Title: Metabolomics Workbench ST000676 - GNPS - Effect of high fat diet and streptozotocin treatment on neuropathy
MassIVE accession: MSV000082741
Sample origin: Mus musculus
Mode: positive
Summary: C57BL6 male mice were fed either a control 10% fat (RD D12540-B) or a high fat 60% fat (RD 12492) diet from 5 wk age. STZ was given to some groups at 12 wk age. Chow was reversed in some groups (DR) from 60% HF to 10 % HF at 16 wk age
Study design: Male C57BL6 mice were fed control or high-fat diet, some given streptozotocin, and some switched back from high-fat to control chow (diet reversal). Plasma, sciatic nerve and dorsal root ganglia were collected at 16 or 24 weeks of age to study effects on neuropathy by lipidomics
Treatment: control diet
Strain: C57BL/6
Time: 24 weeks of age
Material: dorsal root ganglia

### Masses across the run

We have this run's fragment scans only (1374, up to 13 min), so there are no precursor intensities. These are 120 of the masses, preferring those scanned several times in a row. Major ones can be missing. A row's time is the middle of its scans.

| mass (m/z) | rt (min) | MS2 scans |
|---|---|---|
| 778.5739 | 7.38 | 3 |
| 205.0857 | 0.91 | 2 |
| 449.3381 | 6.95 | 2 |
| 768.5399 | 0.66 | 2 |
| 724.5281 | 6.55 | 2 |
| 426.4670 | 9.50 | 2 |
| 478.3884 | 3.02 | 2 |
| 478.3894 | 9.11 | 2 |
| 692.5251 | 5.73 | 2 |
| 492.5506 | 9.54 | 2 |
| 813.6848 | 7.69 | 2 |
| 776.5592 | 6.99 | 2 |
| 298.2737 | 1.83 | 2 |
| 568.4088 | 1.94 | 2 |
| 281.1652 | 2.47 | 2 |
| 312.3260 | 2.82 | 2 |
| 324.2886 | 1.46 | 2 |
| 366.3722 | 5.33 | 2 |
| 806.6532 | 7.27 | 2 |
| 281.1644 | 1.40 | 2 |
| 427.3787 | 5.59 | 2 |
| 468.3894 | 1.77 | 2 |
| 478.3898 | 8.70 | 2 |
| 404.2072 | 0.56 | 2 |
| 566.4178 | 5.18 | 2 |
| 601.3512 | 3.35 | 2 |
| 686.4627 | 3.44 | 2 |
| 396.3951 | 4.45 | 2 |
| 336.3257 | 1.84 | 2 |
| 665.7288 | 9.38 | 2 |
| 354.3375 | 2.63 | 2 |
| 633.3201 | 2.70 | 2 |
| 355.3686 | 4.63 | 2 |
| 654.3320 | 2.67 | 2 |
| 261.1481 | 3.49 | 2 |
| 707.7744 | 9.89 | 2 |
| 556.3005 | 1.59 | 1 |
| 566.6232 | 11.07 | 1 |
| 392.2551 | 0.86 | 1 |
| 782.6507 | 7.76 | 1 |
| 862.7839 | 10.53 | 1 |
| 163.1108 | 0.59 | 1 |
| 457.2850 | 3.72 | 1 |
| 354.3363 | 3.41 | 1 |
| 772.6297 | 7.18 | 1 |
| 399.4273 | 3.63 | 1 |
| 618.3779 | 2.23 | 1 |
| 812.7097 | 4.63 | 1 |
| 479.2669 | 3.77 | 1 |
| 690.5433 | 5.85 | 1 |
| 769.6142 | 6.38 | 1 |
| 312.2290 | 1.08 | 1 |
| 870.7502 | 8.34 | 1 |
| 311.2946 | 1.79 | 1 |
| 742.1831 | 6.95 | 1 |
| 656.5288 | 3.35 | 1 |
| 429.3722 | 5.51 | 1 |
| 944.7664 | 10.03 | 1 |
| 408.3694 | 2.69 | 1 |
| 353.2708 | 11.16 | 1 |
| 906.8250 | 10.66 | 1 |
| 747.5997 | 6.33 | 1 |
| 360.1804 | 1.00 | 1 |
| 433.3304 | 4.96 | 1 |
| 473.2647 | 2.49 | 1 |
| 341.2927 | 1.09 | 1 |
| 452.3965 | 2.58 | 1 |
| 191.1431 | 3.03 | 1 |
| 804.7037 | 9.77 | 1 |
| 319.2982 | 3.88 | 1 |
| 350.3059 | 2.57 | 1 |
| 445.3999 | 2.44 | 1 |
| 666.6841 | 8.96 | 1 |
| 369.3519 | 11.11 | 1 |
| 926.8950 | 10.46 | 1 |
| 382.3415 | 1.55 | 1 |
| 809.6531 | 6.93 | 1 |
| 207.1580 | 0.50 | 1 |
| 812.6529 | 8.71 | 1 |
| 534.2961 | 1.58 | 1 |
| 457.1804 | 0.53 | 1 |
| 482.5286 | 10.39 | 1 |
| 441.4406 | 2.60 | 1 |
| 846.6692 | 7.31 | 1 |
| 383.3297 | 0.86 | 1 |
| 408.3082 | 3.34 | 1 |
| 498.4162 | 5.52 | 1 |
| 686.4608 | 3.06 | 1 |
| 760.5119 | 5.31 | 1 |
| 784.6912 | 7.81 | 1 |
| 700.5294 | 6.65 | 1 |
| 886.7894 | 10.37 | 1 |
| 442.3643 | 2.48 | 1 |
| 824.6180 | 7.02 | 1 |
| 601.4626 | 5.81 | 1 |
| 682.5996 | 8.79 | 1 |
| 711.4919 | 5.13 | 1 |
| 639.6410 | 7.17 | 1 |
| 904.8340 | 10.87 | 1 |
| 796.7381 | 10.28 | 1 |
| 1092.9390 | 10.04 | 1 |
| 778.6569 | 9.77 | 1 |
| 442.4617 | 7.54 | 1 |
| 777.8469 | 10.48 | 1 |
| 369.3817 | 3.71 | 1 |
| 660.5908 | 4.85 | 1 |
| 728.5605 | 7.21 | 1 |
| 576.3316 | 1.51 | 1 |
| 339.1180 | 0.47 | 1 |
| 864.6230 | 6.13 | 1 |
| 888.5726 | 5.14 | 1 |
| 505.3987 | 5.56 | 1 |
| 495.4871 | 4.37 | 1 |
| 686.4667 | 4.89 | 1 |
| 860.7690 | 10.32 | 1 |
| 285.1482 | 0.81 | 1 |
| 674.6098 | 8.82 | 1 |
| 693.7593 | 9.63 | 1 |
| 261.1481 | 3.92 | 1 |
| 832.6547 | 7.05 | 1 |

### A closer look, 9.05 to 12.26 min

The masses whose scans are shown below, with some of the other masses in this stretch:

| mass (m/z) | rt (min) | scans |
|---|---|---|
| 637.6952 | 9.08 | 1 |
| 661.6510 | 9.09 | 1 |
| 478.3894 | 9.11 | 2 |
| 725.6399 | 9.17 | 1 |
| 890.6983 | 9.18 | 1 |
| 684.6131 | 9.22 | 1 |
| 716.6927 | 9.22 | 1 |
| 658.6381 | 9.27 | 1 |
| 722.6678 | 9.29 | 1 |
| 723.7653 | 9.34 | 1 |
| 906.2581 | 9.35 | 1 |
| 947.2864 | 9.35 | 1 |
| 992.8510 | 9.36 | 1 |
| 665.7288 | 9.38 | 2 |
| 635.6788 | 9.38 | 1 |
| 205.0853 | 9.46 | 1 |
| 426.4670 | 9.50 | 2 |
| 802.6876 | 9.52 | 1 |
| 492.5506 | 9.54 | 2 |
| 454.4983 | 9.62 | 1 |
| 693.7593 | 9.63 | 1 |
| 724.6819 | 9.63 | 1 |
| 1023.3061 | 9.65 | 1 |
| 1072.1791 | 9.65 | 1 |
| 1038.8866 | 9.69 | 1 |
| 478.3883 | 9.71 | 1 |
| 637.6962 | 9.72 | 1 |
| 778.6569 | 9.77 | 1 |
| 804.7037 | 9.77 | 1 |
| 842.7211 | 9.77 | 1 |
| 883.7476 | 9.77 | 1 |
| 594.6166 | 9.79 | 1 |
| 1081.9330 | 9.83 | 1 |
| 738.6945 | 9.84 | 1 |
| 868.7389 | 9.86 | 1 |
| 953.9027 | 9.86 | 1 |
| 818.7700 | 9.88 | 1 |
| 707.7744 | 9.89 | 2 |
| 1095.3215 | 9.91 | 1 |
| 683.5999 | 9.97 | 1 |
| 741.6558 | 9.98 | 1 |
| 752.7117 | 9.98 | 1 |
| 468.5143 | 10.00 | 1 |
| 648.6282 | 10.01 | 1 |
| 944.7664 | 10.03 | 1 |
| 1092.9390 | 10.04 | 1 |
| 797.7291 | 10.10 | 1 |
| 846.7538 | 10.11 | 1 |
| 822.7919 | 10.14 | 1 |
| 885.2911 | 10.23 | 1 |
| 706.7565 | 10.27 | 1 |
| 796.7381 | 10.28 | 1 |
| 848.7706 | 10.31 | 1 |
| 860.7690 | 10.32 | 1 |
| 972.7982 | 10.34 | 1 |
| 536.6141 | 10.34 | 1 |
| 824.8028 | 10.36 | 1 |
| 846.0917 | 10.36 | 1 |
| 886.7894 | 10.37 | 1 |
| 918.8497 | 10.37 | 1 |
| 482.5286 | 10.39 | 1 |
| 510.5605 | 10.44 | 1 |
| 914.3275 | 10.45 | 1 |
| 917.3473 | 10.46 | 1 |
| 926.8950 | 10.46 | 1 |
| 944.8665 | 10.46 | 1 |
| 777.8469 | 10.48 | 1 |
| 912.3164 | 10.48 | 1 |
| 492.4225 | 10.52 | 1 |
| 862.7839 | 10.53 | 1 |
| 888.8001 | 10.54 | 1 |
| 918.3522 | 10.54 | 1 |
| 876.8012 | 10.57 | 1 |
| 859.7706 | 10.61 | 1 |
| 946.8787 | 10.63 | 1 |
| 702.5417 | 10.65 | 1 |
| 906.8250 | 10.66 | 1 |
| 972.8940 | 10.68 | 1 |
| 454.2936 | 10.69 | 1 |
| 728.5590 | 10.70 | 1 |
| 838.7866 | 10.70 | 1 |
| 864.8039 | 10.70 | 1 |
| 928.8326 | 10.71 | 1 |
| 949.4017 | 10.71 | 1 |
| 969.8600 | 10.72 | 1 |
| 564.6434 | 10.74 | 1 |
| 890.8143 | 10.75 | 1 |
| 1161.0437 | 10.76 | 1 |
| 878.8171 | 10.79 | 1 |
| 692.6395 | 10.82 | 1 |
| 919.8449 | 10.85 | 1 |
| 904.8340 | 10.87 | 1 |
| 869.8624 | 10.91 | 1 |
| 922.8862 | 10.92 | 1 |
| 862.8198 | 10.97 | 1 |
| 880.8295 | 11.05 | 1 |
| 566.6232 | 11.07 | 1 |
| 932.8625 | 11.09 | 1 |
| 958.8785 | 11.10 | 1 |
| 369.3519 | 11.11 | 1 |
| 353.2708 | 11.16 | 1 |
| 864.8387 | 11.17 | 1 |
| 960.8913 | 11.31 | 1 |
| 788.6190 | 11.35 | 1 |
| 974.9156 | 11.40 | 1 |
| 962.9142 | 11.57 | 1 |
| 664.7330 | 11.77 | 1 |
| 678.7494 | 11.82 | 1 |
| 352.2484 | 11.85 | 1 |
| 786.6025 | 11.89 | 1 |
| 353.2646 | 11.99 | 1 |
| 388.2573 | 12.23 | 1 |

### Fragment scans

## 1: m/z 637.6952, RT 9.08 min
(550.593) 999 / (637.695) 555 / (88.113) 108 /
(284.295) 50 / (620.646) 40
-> Reads as inorganic or metal-containing ion.

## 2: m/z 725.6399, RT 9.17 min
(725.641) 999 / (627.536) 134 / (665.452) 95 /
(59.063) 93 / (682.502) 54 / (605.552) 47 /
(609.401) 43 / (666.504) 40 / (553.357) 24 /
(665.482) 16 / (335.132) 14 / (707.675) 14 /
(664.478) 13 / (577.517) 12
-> Ion formula C43H85N2O6+; adduct and structure open. Another ion of the same compound would help confirm this.

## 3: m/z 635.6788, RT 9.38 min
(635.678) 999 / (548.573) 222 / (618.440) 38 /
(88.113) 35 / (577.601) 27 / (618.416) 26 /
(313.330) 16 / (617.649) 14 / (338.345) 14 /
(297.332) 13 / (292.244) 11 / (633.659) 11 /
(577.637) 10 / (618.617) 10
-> By mass alone: 88.113 C5H14N+. Candidate ion formulas, none certain: C42H87N2O+, score 0.14. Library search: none.

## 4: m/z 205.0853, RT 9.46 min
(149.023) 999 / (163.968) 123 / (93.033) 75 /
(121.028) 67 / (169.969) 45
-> [M+H-H2O]+ of C12H14O4; probably Monobutyl phthalate, CCCCOC(=O)c1ccccc1C(=O)O or a near isomer. Likely class: Benzene and substituted derivatives.
Ranked candidates for C12H14O4 [M+H-H2O]+:
  Monobutyl phthalate, CCCCOC(=O)c1ccccc1C(=O)O (40%)
  something else (60%)
Peaks:
  149.023 C8H5O3+ (loss of C4H8)
  121.028 C7H5O2+ (loss of C5H8O)
  93.033 C6H5O+

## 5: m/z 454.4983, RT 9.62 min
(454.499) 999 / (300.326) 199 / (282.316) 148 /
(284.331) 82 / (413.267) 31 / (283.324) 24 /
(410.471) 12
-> Likely formula C30H64NO ([M]+, ion C30H64NO+).
Peaks:
  454.499 C30H64NO+ precursor
  410.471 C28H60N+ (loss of C2H4O)
  300.326 C19H42NO+
  284.331 C19H42N+
  282.316 C19H40N+

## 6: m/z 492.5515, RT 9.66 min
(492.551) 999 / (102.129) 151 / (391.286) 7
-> Tentative composition C34H70N+. Likely class: Organonitrogen compounds.
Ranked candidates for C34H69N [M+H]+:
  CCCCCCCCCC(CCCCCCCC1CC1CCCCCCCC)N(C)CCC(C)C (11%)
  something else (89%)
Peaks:
  492.551 C34H70N+ precursor
  102.129 C6H16N+

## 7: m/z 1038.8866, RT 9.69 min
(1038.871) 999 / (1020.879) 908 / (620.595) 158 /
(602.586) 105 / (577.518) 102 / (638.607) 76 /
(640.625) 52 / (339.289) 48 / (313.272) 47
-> Likely formula C62H119NO10 ([M+H]+, ion C62H120NO10+). Likely class: Sphingolipids.
Ranked candidates for C62H119NO10 [M+H]+:
  CCCCCCCCCCCCCC=CC(O)C(COC1OC(CO)C(O)C(O)C1OC(=O)CCCCCCCCCCCCCCC)NC(=O)C(O)CCCCCCCCCCCCCCCCCCCC (8%)
  CCCCCCCCCCCC=CC(O)C(COC1OC(CO)C(O)C(O)C1OC(=O)CCCCCCCCCCCCCCC)NC(=O)C(O)CCCCCCCCCCCCCCCCCCCCCC (5%)
  something else (87%)
Peaks:
  1020.879 C62H118NO9+ (loss of H2O)
  640.625 C40H82NO4+
  638.607 C40H80NO4+
  620.595 C40H78NO3+
  602.586 C40H76NO2+
  577.518 C37H69O4+
  339.289 C21H39O3+
  313.272 C19H37O3+

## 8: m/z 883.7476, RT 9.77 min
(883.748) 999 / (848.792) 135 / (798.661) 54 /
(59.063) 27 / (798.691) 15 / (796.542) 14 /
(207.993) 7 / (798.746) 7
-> Ion formula C55H99N2O6+; adduct and structure open. Another ion of the same compound would help confirm this.

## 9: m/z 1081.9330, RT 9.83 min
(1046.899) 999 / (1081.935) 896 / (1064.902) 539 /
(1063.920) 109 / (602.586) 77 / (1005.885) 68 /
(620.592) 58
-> Likely formula C64H121NO10 ([M+NH4]+, ion C64H125N2O10+).
Ranked candidates for C64H121NO10 [M+NH4]+:
  CCCCCCCCCCCCCC=CC(O)C(COC1OC(CO)C(O)C(O)C1O)NC(=O)CCCCCCCCCC=CCCCCCCCCCCCCCCOC(=O)CCCCCCCCCCCCC (9%)
  CCCCCCC=CCCCCCCCCCC(=O)OC1C(OCC(NC(=O)C(O)CCCCCCCCCCCCCCCCCCCC)C(O)C=CCCCCCCCCCCCCC)OC(CO)C(O)C1O (5%)
  CCCCCCCCC=CCCCCCCCC(=O)OCCCCCCCCCCCCCCCCCCCCCCCCCC(=O)NC(COC1OC(CO)C(O)C(O)C1O)C(O)C=CCCCCCCCCC (4%)
  CCCCCCCCC=CCCCCCCCC(=O)OCCCCCCCCCCCCCCCCCCCCCC(=O)NC(COC1OC(CO)C(O)C(O)C1O)C(O)C=CCCCCCCCCCCCCC (in silico) (4%)
  CCCCCCCCC=CCCCCCCCC(=O)OCCCCCCCCCCCCCCCCCCCCCCCC(=O)NC(COC1OC(CO)C(O)C(O)C1O)C(O)C=CCCCCCCCCCCC (in silico) (3%)
  something else (75%)
Peaks:
  1081.935 C64H125N2O10+ precursor
  1064.902 C64H122NO10+ (loss of NH3)
  1063.920 C64H123N2O9+ (loss of H2O)
  1046.899 C64H120NO9+ (loss of H2O + NH3)
  1005.885 C61H117N2O8+ (loss of C3H8O2)
  602.586 C40H76NO2+

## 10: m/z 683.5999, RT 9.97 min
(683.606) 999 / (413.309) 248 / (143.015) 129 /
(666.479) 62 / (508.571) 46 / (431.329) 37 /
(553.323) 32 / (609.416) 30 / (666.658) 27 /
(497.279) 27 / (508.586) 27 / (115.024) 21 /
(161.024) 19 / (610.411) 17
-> Tentatively octadecyl 3-(3-octadecoxy-3-oxopropyl)sulfanylpropanoate, CCCCCCCCCCCCCCCCCCOC(=O)CCSCCC(=O)OCCCCCCCCCCCCCCCCCC or a related isomer (C42H82O4S, [M+H]+).
Peaks:
  683.606 C42H83O4S+ precursor
  413.309 C24H45O3S+
  143.015 C6H7O2S+

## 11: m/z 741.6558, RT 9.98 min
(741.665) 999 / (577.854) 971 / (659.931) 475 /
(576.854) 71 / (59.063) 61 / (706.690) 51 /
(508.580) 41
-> Tentative composition C44H89N2O4S+. Another ion of the same compound would help confirm this.

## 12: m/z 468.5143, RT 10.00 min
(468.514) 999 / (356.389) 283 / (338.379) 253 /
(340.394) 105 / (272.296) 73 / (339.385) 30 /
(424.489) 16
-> Likely formula C31H66NO ([M]+, ion C31H66NO+).
Peaks:
  468.514 C31H66NO+ precursor
  424.489 C29H62N+ (loss of C2H4O)
  356.389 C23H50NO+
  340.394 C23H50N+
  338.379 C23H48N+
  272.296 C17H38NO+

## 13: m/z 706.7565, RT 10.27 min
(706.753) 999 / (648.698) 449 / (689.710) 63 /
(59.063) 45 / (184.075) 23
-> Candidate ion formulas, none certain: C46H96N3O+, score 0.14. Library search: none.

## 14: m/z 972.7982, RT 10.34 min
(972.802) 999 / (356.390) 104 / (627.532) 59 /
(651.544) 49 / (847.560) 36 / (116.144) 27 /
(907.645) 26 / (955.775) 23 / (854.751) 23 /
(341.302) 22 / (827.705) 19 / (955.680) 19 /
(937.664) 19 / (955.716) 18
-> Tentative composition C63H106NO6+. Likely class: Glycerolipids.
Peaks:
  972.802 C63H106NO6+ precursor
  955.775 C63H103O6+ (loss of NH3)
  854.751 C62H96N+
  827.705 C60H91O+
  651.544 C39H73NO6+•
  627.532 C41H71O4+
  356.390 C23H50NO+

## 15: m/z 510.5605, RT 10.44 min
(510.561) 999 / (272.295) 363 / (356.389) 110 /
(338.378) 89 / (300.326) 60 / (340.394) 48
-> Likely formula C34H72NO ([M]+, ion C34H72NO+).
Ranked candidates for C34H72NO [M]+:
  CCCCCCCCCCCCCCCCC[N+](CCO)(CCCC)CCCCCCCCCCC (in silico) (14%)
  something else (86%)
Peaks:
  510.561 C34H72NO+ precursor
  356.389 C23H50NO+
  340.394 C23H50N+
  338.378 C23H48N+
  300.326 C19H42NO+
  272.295 C17H38NO+

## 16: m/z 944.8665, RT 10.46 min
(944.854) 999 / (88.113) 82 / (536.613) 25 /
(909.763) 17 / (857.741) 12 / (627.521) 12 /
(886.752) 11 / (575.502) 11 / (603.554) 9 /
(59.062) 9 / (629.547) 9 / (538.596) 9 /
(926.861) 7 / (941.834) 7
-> Tentative composition C60H114NO6+. Likely class: Glycerolipids.
Peaks:
  944.854 C60H114NO6+ precursor
  629.547 C41H73O4+
  603.554 C36H75O6+
  575.502 C37H67O4+
  538.596 C36H76NO+
  536.613 C37H78N+

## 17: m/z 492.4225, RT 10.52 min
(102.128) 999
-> By mass alone: 102.128 C6H16N+. Candidate ion formulas, none certain: C34H54NO+, score 0.17; C31H58NOS+, score 0.10; C27H58NO6+, score 0.09. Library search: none.

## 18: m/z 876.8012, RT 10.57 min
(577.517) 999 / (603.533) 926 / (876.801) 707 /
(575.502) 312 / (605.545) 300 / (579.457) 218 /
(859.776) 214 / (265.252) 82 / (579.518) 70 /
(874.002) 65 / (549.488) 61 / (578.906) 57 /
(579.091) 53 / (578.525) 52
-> [M+NH4]+ of TG 52:2, C55H102O6 (rule-based lipid annotation).
Peaks:
  876.801 C55H106NO6+ precursor
  859.776 C55H103O6+ (loss of NH3)
  603.533 C39H71O4+
  577.517 C37H69O4+
  575.502 C37H67O4+
  549.488 C35H65O4+
  265.252 C18H33O+

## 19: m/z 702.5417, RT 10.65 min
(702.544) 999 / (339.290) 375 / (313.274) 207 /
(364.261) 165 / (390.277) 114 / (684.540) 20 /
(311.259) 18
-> Likely formula C39H76NO7P ([M+H]+, ion C39H77NO7P+). Likely class: Glycerophospholipids.
Peaks:
  702.544 C39H77NO7P+ precursor
  390.277 C20H41NO4P+
  339.290 C21H39O3+
  313.274 C19H37O3+
  311.259 C19H35O3+

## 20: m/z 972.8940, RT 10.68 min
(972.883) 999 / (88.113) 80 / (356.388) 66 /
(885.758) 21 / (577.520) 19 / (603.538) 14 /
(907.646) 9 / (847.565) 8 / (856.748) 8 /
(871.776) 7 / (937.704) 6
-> Tentative composition C62H118NO6+. A better scan would help confirm this.
Peaks:
  871.776 C56H103O6+
  603.538 C39H71O4+
  577.520 C37H69O4+
  356.388 C23H50NO+

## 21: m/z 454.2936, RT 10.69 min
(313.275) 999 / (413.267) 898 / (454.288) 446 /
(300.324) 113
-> lysophosphatidylethanolamine; LPE 16:0; C21H44NO7P; [M+H]+.
Peaks:
  454.288 C21H45NO7P+ precursor
  413.267 C19H42O7P+ (loss of C2H3N)
  313.275 C19H37O3+
  300.324 C19H42NO+

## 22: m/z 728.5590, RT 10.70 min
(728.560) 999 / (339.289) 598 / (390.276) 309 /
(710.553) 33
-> Likely formula C41H78NO7P ([M+H]+, ion C41H79NO7P+). Likely class: Glycerophospholipids.
Peaks:
  728.560 C41H79NO7P+ precursor
  710.553 C41H77NO6P+ (loss of H2O)
  390.276 C20H41NO4P+
  339.289 C21H39O3+

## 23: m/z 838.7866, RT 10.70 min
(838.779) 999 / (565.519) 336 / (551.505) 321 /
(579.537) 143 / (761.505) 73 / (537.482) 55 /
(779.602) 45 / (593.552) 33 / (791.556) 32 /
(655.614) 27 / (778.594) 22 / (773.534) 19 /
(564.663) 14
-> triacylglycerol; TG 49:0; C52H100O6; [M+NH4]+. Only the total of carbons and double bonds is known.
Peaks:
  838.779 C52H104NO6+ precursor
  593.552 C38H73O4+
  579.537 C37H71O4+
  565.519 C36H69O4+
  551.505 C35H67O4+

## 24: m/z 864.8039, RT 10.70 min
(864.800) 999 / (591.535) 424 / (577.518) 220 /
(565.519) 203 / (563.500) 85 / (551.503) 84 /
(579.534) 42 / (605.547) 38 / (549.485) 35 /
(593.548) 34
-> triacylglycerol; TG 51:1; C54H102O6; [M+NH4]+. Sum composition; the individual chains are not resolved.
Peaks:
  864.800 C54H106NO6+ precursor
  605.547 C39H73O4+
  593.548 C38H73O4+
  591.535 C38H71O4+
  579.534 C37H71O4+
  577.518 C37H69O4+
  565.519 C36H69O4+
  563.500 C36H67O4+
  551.503 C35H67O4+
  549.485 C35H65O4+

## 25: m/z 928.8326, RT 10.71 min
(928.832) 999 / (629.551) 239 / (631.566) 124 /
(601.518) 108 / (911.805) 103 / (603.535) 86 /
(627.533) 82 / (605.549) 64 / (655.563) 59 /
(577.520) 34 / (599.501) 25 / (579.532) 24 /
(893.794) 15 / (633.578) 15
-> Lipid: TG 56:4 (C59H106O6, [M+NH4]+).
Peaks:
  928.832 C59H110NO6+ precursor
  911.805 C59H107O6+ (loss of NH3)
  893.794 C59H105O5+ (loss of H2O + NH3)
  655.563 C43H75O4+
  633.578 C41H77O4+
  631.566 C41H75O4+
  629.551 C41H73O4+
  627.533 C41H71O4+
  605.549 C39H73O4+
  603.535 C39H71O4+
  601.518 C39H69O4+
  599.501 C39H67O4+
  579.532 C37H71O4+
  577.520 C37H69O4+

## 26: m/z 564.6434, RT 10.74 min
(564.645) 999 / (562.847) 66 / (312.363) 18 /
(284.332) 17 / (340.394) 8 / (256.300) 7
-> Tentative composition C39H82N+.

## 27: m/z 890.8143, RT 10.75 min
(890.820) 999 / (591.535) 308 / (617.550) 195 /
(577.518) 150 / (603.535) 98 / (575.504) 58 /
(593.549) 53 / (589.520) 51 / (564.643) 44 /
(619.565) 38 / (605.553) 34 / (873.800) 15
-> [M+NH4]+ of TG 53:2, C56H104O6 (rule-based lipid annotation).
Peaks:
  890.820 C56H108NO6+ precursor
  619.565 C40H75O4+
  617.550 C40H73O4+
  605.553 C39H73O4+
  603.535 C39H71O4+
  593.549 C38H73O4+
  591.535 C38H71O4+
  589.520 C38H69O4+
  577.518 C37H69O4+
  575.504 C37H67O4+
  564.643 C39H82N+

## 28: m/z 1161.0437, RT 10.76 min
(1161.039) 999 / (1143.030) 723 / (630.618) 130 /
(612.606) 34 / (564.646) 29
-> Likely formula C72H137NO9 ([M+H]+, ion C72H138NO9+).
Peaks:
  1161.039 C72H138NO9+ precursor
  1143.030 C72H136NO8+ (loss of H2O)

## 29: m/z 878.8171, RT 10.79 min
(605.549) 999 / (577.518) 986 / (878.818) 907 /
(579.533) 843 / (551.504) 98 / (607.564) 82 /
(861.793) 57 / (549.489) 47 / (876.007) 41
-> Level 3: TG 52:1 | C55H104O6 | [M+NH4]+.
Peaks:
  878.818 C55H108NO6+ precursor
  861.793 C55H105O6+ (loss of NH3)
  607.564 C39H75O4+
  605.549 C39H73O4+
  579.533 C37H71O4+
  577.518 C37H69O4+
  551.504 C35H67O4+
  549.489 C35H65O4+

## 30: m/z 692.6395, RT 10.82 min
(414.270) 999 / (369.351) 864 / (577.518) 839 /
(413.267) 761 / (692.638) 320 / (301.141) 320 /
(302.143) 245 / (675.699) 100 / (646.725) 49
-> Tentative composition C47H82NO2+. A better scan would help confirm this.

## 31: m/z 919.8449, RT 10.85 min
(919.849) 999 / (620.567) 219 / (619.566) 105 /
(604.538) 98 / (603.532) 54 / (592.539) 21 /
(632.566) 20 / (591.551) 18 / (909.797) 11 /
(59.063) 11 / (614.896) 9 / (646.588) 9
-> Tentative composition C58H112NO6+. What was isolated is the M+1 isotope of that ion.

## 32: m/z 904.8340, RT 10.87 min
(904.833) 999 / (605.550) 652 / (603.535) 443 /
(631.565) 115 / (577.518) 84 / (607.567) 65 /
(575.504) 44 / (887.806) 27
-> triacylglycerol; TG 54:2; C57H106O6; [M+NH4]+.
Peaks:
  904.833 C57H110NO6+ precursor
  887.806 C57H107O6+ (loss of NH3)
  631.565 C41H75O4+
  607.567 C39H75O4+
  605.550 C39H73O4+
  603.535 C39H71O4+
  577.518 C37H69O4+
  575.504 C37H67O4+

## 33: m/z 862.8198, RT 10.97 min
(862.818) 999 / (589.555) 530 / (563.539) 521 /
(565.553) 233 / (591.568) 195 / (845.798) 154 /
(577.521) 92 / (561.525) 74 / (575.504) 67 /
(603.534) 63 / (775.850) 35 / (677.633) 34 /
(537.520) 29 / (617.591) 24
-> Level 3: C55H104O5 | [M+NH4]+ | TG O-52:2 or isomer. (ether triacylglycerol).
Peaks:
  862.818 C55H108NO5+ precursor
  845.798 C55H105O5+ (loss of NH3)
  591.568 C39H75O3+
  589.555 C39H73O3+
  563.539 C37H71O3+
  561.525 C37H69O3+

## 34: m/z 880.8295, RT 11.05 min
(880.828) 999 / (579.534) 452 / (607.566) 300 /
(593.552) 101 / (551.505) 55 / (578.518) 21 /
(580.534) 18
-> [M+NH4]+ of TG 52:0, C55H106O6 (rule-based lipid annotation).
Peaks:
  880.828 C55H110NO6+ precursor
  607.566 C39H75O4+
  593.552 C38H73O4+
  580.534 C36H70NO4+
  579.534 C37H71O4+
  551.505 C35H67O4+

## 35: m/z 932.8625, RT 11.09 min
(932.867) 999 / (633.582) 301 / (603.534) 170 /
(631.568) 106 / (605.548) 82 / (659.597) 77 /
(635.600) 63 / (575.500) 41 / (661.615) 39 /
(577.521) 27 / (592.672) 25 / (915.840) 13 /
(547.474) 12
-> triacylglycerol; TG 56:2; C59H110O6; [M+NH4]+. Only the total of carbons and double bonds is known.
Peaks:
  932.867 C59H114NO6+ precursor
  915.840 C59H111O6+ (loss of NH3)
  661.615 C43H81O4+
  659.597 C43H79O4+
  635.600 C41H79O4+
  633.582 C41H77O4+
  631.568 C41H75O4+
  605.548 C39H73O4+
  603.534 C39H71O4+
  592.672 C41H86N+
  577.521 C37H69O4+
  575.500 C37H67O4+
  547.474 C35H63O4+

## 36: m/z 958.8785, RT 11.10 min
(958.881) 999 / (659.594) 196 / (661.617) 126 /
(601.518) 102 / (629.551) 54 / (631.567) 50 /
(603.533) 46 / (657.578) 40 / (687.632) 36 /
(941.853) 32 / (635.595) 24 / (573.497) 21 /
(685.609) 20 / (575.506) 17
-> triacylglycerol; TG 58:3; C61H112O6; [M+NH4]+.
Peaks:
  958.881 C61H116NO6+ precursor
  941.853 C61H113O6+ (loss of NH3)
  687.632 C45H83O4+
  685.609 C45H81O4+
  661.617 C43H81O4+
  659.594 C43H79O4+
  657.578 C43H77O4+
  635.595 C41H79O4+
  631.567 C41H75O4+
  629.551 C41H73O4+
  603.533 C39H71O4+
  601.518 C39H69O4+
  575.506 C37H67O4+

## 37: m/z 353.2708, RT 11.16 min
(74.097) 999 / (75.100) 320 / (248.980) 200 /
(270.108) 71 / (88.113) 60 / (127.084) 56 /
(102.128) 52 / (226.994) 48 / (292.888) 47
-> By mass alone: 102.128 C6H16N+, 88.113 C5H14N+, 74.097 C4H12N+. No formula scored well. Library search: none.

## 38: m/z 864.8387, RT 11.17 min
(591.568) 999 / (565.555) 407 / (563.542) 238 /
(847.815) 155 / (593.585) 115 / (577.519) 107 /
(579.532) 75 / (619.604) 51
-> Tentative composition C55H110NO5+.
Peaks:
  847.815 C55H107O5+ (loss of NH3)
  619.604 C41H79O3+
  593.585 C39H77O3+
  591.568 C39H75O3+
  579.532 C37H71O4+
  565.555 C37H73O3+
  563.542 C37H71O3+

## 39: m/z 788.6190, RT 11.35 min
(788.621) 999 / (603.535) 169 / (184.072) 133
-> [M+H]+ of PC 36:1, C44H86NO8P (rule-based lipid annotation).
Peaks:
  788.621 C44H87NO8P+ precursor
  603.535 C39H71O4+

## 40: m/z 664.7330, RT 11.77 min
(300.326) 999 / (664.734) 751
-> Candidate ion formulas, none certain: C45H94NO+, score 0.45. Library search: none.

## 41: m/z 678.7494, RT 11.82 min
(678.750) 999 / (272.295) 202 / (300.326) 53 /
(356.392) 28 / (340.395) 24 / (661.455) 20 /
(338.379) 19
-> Candidate ion formulas, none certain: C46H96NO+, score 0.66. If C46H96NO+: assigned product ions: 340.395 C23H50N+, 338.379 C23H48N+, 300.326 C19H42NO+, 272.295 C17H38NO+. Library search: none.

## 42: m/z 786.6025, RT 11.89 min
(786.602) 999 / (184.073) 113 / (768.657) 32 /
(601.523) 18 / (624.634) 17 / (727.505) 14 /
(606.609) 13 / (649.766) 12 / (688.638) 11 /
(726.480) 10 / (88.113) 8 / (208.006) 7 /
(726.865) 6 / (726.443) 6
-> [M+H]+ of PC 36:2, C44H84NO8P (rule-based lipid annotation).
Peaks:
  786.602 C44H85NO8P+ precursor
  184.073 C5H15NO4P+

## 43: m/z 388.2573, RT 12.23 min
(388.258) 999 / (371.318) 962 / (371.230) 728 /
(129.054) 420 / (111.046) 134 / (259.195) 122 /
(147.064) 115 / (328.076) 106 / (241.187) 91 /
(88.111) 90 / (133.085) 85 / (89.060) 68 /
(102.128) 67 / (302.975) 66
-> Neutral losses: NH3 to 371.230. By mass alone: 102.128 C6H16N+, 89.060 C4H9O2+, 88.111 C5H14N+. No formula scored well. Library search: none.

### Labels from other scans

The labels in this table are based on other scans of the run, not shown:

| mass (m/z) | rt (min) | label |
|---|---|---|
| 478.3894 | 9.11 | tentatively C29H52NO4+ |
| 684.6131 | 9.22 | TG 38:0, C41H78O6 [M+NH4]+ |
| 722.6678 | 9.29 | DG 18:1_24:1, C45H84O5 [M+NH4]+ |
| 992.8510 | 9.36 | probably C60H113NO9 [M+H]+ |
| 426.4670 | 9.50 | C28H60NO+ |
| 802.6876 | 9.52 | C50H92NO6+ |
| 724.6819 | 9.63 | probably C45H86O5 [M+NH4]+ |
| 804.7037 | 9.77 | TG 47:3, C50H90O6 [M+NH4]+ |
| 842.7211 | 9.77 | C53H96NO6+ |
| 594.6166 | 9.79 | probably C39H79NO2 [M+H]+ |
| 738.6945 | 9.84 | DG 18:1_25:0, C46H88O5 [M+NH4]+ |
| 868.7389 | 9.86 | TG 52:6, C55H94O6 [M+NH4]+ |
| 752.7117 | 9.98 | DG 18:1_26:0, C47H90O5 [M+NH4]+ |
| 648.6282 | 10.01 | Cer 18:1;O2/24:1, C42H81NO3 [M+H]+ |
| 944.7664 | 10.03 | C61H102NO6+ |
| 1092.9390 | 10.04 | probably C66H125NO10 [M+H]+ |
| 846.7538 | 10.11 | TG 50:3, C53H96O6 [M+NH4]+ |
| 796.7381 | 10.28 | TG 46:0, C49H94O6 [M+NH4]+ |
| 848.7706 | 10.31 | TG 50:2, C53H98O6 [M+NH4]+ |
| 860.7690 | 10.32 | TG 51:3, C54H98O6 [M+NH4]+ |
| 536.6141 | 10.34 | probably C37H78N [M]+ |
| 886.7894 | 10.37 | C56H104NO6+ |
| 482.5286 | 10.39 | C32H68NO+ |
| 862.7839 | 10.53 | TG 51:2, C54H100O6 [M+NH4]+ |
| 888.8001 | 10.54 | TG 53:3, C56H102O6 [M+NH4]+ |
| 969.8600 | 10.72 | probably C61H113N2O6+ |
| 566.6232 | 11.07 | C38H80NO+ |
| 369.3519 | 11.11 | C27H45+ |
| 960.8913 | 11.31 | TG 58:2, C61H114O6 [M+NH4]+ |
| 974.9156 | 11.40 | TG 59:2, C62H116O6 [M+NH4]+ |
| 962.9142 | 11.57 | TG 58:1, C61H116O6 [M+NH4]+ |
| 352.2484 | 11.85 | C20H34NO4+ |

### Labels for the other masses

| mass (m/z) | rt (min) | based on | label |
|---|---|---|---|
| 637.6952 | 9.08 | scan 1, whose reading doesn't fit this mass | no label |
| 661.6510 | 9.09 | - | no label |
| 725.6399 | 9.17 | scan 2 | probably C43H85N2O6+ |
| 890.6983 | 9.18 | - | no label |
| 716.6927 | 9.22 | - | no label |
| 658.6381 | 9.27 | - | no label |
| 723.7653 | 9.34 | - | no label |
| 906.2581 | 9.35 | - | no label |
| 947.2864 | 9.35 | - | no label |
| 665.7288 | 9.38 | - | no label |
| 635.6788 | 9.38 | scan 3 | no label |
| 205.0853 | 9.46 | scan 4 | likely Monobutyl phthalate or an isomer, C12H14O4 [M+H-H2O]+, usually a lab contaminant |
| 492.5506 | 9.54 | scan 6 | tentatively C34H70N+ |
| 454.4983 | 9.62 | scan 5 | probably C30H64NO [M]+ |
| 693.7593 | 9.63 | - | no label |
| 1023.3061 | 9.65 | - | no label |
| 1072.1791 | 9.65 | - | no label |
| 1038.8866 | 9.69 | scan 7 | probably C62H119NO10 [M+H]+ |
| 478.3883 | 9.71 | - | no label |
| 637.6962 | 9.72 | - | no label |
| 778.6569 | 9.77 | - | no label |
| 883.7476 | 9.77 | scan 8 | probably C55H99N2O6+ |
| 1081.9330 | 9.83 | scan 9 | probably C64H121NO10 [M+NH4]+ |
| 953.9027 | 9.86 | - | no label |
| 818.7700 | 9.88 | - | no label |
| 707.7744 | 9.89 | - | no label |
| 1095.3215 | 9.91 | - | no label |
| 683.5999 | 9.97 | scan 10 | tentatively octadecyl 3-(3-octadecoxy-3-oxopropyl)sulfanylpropanoate or an isomer, C42H82O4S [M+H]+, usually a lab contaminant |
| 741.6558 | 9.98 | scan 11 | tentatively C44H89N2O4S+ |
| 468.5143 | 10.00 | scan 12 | probably C31H66NO [M]+ |
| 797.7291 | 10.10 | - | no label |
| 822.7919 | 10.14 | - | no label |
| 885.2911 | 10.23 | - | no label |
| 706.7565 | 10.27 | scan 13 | no label |
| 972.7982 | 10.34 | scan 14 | tentatively C63H106NO6+ |
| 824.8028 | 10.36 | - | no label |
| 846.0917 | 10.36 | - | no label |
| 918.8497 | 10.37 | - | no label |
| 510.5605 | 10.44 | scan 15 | probably C34H72NO [M]+ |
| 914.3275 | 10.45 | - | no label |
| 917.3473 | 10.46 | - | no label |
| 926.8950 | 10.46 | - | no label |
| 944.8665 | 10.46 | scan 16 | tentatively C60H114NO6+ |
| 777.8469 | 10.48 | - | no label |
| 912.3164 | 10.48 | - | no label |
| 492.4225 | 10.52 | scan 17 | no label |
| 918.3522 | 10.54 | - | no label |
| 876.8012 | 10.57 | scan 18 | TG 52:2, C55H102O6 [M+NH4]+ |
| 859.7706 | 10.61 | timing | probably [M+H]+ of the molecule that gives 876.8012 (TG 52:2) |
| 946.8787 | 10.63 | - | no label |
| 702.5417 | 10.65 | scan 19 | probably C39H76NO7P [M+H]+ |
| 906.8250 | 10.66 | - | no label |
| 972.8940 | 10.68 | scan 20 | tentatively C62H118NO6+ |
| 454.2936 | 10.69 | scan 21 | LPE 16:0, C21H44NO7P [M+H]+ |
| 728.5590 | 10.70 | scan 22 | probably C41H78NO7P [M+H]+ |
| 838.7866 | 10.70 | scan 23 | TG 49:0, C52H100O6 [M+NH4]+ |
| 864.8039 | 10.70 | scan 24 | TG 51:1, C54H102O6 [M+NH4]+ |
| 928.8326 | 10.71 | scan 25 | TG 56:4, C59H106O6 [M+NH4]+ |
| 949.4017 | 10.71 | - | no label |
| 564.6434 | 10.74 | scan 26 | tentatively C39H82N+ |
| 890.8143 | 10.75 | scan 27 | TG 53:2, C56H104O6 [M+NH4]+ |
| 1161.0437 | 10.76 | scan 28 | probably C72H137NO9 [M+H]+ |
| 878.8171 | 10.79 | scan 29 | TG 52:1, C55H104O6 [M+NH4]+ |
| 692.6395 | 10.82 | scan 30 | tentatively C47H82NO2+ |
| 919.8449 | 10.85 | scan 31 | perhaps an isotope peak of C58H112NO6+ |
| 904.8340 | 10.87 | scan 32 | TG 54:2, C57H106O6 [M+NH4]+ |
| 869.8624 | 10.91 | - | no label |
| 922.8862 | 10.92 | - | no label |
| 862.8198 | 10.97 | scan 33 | tentatively TG O-52:2 or an isomer, C55H104O5 [M+NH4]+ |
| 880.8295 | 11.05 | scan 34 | TG 52:0, C55H106O6 [M+NH4]+ |
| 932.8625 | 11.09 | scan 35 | TG 56:2, C59H110O6 [M+NH4]+ |
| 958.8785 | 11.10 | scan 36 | TG 58:3, C61H112O6 [M+NH4]+ |
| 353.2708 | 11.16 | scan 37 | no label |
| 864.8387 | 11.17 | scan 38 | tentatively C55H110NO5+ |
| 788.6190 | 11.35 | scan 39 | PC 36:1, C44H86NO8P [M+H]+ |
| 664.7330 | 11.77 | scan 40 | no label |
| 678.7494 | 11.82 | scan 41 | no label |
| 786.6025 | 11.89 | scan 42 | PC 36:2, C44H84NO8P [M+H]+ |
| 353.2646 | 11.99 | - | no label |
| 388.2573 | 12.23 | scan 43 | no label |

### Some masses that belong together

- At 10.57 min, 2 masses probably come from one molecule, TG 52:2 (C55H102O6): 876.8012 [M+NH4]+ and 859.7706 [M+H]+.